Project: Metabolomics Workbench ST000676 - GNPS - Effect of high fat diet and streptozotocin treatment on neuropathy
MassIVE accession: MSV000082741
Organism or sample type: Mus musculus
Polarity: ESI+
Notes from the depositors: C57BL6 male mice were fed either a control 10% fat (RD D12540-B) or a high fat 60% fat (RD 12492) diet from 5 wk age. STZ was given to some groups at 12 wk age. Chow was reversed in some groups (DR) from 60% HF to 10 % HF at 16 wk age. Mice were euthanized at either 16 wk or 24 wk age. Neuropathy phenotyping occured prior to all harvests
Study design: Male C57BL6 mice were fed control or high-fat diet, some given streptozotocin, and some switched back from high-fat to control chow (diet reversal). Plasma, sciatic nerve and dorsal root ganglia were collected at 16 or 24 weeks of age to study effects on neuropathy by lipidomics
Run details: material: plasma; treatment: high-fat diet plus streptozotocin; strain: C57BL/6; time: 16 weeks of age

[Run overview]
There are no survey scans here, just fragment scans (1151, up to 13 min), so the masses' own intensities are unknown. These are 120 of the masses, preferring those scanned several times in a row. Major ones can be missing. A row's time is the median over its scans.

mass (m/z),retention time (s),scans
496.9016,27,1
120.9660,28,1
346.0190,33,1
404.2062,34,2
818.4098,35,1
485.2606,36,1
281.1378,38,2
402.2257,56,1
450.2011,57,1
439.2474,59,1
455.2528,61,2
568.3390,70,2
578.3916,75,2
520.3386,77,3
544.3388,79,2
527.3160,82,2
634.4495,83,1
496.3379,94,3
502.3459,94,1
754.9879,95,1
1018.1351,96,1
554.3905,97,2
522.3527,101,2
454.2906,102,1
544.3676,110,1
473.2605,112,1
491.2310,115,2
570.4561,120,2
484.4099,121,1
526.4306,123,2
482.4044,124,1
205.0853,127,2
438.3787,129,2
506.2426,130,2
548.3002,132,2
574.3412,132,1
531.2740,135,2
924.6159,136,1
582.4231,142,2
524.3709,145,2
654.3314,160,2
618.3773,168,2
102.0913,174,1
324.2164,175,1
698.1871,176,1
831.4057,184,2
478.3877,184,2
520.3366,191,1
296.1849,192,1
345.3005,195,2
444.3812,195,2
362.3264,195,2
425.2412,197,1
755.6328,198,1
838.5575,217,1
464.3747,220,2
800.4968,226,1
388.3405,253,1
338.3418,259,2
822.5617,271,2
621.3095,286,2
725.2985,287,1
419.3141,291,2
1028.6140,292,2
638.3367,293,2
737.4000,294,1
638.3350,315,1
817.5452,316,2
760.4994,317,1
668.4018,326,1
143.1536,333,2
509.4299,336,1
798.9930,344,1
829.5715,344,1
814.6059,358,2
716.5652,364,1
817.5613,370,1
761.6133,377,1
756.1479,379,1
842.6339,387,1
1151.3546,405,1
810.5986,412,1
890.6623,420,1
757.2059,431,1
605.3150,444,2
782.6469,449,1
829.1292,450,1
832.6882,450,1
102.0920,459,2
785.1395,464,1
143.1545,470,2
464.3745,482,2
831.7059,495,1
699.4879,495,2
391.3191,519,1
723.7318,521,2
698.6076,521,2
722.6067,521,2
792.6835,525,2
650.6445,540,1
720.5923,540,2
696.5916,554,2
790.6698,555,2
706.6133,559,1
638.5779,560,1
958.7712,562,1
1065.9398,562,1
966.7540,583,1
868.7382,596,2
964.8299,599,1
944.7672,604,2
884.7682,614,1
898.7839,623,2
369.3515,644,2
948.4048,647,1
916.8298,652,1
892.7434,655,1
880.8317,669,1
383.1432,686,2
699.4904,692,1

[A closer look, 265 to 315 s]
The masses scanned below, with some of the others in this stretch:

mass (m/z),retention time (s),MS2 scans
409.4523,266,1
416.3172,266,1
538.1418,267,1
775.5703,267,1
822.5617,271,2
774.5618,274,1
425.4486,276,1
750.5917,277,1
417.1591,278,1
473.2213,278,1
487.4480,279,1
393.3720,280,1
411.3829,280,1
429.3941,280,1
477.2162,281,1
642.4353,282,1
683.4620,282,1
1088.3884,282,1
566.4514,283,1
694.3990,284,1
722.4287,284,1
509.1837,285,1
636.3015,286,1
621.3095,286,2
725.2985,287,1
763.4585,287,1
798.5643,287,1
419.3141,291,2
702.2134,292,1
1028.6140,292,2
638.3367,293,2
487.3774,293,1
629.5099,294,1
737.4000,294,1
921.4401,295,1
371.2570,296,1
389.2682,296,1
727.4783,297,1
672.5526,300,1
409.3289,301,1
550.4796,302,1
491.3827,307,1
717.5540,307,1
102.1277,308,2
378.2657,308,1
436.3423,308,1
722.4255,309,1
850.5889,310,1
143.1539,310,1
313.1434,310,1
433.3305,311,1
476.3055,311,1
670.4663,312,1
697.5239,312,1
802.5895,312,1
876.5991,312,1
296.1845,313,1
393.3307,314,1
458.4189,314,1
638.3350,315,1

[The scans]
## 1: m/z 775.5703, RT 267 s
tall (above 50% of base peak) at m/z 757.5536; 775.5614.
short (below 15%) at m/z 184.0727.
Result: Best ion formula, uncertain: C42H81NO9P+. What was isolated is the M+1 isotope of that ion.

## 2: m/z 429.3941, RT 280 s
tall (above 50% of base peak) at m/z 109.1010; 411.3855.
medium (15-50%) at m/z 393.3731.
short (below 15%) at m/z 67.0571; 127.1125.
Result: Likely formula C26H52O4 ([M+H]+, ion C26H53O4+). (p = 1.00) Class: Fatty Acyls.

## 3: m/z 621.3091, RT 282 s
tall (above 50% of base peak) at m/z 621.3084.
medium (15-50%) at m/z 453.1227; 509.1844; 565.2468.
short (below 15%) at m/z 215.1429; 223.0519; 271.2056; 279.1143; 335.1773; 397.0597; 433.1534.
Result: Likely formula C33H50O7P2 ([M+H]+, ion C33H51O7P2+). (p = 0.95) Class: Benzene and substituted derivatives.

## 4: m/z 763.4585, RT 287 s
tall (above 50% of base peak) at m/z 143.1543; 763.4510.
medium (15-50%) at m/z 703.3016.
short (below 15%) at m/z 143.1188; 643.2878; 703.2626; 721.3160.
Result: Fragments with one fitting formula: 143.1543 C8H19N2+, 143.1188 C7H15N2O+.

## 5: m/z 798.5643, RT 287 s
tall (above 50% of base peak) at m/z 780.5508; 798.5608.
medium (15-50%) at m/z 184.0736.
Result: Likely formula C44H80NO9P ([M+H]+, ion C44H81NO9P+). (p = 0.73)

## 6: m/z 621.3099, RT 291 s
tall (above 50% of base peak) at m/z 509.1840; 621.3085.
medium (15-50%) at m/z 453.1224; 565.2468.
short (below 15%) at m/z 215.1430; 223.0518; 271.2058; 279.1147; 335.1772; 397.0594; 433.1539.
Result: Likely formula C33H50O7P2 ([M+H]+, ion C33H51O7P2+). (p = 0.95) Class: Benzene and substituted derivatives.

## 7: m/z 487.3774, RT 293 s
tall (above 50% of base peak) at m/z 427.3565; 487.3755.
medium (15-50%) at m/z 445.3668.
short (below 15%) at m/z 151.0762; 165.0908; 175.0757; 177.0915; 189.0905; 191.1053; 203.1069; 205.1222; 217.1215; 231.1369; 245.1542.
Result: The ion is C31H51O4+. (p = 1.00) Class: Prenol lipids.

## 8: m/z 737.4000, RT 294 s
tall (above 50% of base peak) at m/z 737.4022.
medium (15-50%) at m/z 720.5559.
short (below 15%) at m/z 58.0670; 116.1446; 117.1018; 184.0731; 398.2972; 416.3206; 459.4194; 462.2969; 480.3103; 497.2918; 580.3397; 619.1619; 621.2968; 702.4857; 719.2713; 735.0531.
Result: Fragments with one fitting formula: 117.1018 C5H13N2O+, 116.1446 C7H18N+.

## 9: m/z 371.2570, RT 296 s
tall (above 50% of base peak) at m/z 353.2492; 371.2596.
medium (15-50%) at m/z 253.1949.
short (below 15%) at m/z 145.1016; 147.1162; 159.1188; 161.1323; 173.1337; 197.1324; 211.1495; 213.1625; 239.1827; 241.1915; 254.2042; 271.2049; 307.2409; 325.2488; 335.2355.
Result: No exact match. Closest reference: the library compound, CC(C=CC(=O)O)C1CCC2C3C(O)CC4CC(O)CCC4(C)C3CCC12C ([M+H-H2O]+ 373.2737), shifted by -2.0157 (-H2). (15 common, 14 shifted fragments) That gives C24H35O3+. The link is tentative.

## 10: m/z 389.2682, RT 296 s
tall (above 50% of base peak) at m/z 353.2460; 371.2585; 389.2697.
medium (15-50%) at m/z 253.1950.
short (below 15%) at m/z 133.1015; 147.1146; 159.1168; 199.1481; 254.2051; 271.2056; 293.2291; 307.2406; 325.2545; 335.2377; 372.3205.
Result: The ion is C24H37O4+. (p = 1.00) Class: Steroids and steroid derivatives.

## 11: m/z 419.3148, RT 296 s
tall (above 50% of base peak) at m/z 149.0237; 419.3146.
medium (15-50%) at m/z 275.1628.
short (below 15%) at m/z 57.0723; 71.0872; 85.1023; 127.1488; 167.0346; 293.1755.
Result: [M+H]+ of C26H42O4; probably Diisononyl phthalate, CC(C)CCCCCCOC(=O)c1ccccc1C(=O)OCCCCCCC(C)C or a near isomer. (p = 0.76) Class: Benzene and substituted derivatives.

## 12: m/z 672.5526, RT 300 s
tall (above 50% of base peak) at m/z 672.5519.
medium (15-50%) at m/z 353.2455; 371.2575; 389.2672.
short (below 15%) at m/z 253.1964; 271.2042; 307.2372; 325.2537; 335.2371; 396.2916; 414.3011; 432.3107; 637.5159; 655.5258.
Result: Mass differences fit NH3 to 655.5258, H2O + NH3 to 637.5159. Tentative formulas, best first: C42H74NO5+ 0.83. If right, neutral C42H70O5, [M+NH4]+.

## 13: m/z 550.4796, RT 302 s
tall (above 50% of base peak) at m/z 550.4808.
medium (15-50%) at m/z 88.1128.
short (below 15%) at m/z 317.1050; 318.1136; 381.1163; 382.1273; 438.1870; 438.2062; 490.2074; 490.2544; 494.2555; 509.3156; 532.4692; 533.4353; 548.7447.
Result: Fragments with one fitting formula: 88.1128 C5H14N+. Tentative formulas, best first: C34H64NO4+ 0.12.

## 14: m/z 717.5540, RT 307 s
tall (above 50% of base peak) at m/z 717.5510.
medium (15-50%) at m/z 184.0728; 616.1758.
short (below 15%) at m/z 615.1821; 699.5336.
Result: Best ion formula, uncertain: C39H78N2O7P+. Another ion of the same compound would help confirm this.

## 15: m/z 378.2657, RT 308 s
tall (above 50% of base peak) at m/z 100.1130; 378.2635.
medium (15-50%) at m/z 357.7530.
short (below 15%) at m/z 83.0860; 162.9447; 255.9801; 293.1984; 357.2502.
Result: Likely formula C22H35NO4 ([M+H]+, ion C22H36NO4+). (p = 0.89). Class: Benzene and substituted derivatives.
Candidates for C22H35NO4 [M+H]+, with the chance of each:
- 0.18 CCCCCCCCOC(=O)c1ccccc1C(=O)OCCN(CC)CC
- 0.82 not listed

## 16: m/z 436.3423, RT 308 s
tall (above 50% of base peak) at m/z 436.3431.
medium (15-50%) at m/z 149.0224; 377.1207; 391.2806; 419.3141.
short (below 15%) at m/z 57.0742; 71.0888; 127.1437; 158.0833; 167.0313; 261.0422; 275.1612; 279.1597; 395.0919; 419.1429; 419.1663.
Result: The ion is C26H46NO4+. A better scan would help confirm this.

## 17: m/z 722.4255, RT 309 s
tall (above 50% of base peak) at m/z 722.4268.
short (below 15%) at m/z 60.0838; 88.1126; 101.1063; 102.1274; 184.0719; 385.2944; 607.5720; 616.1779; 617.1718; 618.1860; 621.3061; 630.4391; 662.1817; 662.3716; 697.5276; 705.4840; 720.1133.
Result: Fragments with one fitting formula: 102.1274 C6H16N+, 101.1063 C5H13N2+, 88.1126 C5H14N+. Tentative formulas, best first: C42H60NO9+ 0.13.

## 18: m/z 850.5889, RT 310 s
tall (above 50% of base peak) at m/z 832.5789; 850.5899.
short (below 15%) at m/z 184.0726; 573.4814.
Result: Mass differences fit H2O to 832.5789. Tentatively the lipid PC 40:6;O (C48H84NO9P, [M+H]+). A better scan would help confirm this. (p = 0.68)

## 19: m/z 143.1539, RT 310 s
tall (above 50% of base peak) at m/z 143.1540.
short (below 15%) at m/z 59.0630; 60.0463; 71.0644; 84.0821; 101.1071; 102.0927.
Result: Mass differences fit C3H6 to 101.1071. Best ion formula, uncertain: C8H19N2+. A better scan would help confirm this.

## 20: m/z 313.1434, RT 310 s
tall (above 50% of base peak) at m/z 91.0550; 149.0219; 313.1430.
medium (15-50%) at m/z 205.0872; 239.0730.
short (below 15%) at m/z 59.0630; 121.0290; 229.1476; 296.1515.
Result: The ion is C19H21O4+. (p = 0.93) Class: Benzene and substituted derivatives. A better scan would help confirm this.

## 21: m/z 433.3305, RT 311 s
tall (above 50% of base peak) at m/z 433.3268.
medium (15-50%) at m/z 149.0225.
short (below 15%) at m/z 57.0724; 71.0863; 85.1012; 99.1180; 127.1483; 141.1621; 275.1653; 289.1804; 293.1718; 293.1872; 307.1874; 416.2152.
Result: [M+H]+ of C27H44O4; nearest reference CC(CC(=O)OCC=CCO)C1CCC2C3CCC4CC(O)CCC4(C)C3CCC12C, or a close isomer. Alternative with the same formula: C=CC(C)(C)OC(=O)C(C)C1CCC2C3C(O)CC4CC(O)CCC4(C)C3CCC12C.

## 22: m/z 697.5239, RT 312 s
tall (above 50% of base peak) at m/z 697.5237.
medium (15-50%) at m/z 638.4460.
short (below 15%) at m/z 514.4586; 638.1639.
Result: Best ion formula, uncertain: C37H75N2NaO6P+. A better scan would help confirm this.

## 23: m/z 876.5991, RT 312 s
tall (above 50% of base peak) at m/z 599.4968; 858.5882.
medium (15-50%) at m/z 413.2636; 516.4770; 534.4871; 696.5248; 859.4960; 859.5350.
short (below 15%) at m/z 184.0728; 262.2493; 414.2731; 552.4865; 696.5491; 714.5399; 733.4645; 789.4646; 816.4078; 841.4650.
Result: Mass differences fit H2O to 858.5882. Tentatively the lipid Hex2Cer 34:2;O3 (C46H85NO14, [M+H]+). (p = 0.66)

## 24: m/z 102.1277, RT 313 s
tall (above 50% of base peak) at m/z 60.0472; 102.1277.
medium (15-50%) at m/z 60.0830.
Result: Best ion formula, uncertain: C6H16N+. Much of the strong signal is not assigned to this ion.

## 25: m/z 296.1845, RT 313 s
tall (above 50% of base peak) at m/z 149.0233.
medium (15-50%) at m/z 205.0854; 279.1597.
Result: Mass differences fit NH3 to 279.1597. Tentatively Dibutyl phthalate, CCCCOC(=O)c1ccccc1C(=O)OCCCC or a related isomer (C16H22O4, [M+NH4]+). (p = 0.53) Class: Benzene and substituted derivatives.

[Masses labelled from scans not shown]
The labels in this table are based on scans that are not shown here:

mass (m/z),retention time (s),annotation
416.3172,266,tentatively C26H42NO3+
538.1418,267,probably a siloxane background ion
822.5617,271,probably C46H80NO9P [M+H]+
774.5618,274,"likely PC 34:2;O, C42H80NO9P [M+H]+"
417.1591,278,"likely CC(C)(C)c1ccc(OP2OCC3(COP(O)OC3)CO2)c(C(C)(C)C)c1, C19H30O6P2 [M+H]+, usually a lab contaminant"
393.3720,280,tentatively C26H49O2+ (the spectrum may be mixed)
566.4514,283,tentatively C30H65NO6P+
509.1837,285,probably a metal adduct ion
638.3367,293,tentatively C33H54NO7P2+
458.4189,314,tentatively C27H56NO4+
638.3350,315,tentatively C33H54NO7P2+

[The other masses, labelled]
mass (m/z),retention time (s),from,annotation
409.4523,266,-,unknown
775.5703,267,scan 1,perhaps an isotope peak of C42H81NO9P+
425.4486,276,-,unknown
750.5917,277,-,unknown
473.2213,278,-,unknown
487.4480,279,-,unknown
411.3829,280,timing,probably [M+H-H2O]+ of the molecule that gives 429.3941 (C26H52O4)
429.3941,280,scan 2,probably C26H52O4 [M+H]+
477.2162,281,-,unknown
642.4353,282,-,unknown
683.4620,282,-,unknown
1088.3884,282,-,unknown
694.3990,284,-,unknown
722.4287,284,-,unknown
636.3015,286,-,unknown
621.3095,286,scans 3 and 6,probably C33H50O7P2 [M+H]+
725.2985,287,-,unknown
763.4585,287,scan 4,unknown
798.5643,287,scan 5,probably C44H80NO9P [M+H]+
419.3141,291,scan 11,"likely Diisononyl phthalate or an isomer, C26H42O4 [M+H]+, usually a lab contaminant"
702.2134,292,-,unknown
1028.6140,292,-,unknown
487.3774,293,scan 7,C31H51O4+
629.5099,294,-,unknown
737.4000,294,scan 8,unknown
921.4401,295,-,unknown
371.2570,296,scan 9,C24H35O3+
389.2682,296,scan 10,C24H37O4+
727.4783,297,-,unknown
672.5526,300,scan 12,unknown
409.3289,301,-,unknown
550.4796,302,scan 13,unknown
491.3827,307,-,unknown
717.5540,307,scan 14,tentatively C39H78N2O7P+
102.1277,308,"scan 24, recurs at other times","tentatively C6H16N+ (the spectrum may be mixed) (perhaps background, or a peak's tail)"
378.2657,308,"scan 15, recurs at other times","probably C22H35NO4 [M+H]+ (perhaps background, or a peak's tail)"
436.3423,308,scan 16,probably C26H46NO4+
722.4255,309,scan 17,unknown
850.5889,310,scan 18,"tentatively PC 40:6;O, C48H84NO9P [M+H]+"
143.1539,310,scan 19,tentatively C8H19N2+
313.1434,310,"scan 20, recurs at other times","probably C19H21O4+ (perhaps background, or a peak's tail)"
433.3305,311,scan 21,"tentatively CC(CC(=O)OCC=CCO)C1CCC2C3CCC4CC(O)CCC4(C)C3CCC12C or an isomer, C27H44O4 [M+H]+"
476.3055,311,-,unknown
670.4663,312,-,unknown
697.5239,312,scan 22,tentatively C37H75N2NaO6P+
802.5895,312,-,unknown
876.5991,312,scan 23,"tentatively Hex2Cer 34:2;O3, C46H85NO14 [M+H]+"
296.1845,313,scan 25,"tentatively Dibutyl phthalate or an isomer, C16H22O4 [M+NH4]+, usually a lab contaminant"
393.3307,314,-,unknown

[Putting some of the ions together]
- At 280 s, 2 masses probably come from one molecule, C26H52O4: 429.3941 [M+H]+ and 411.3829 [M+H-H2O]+.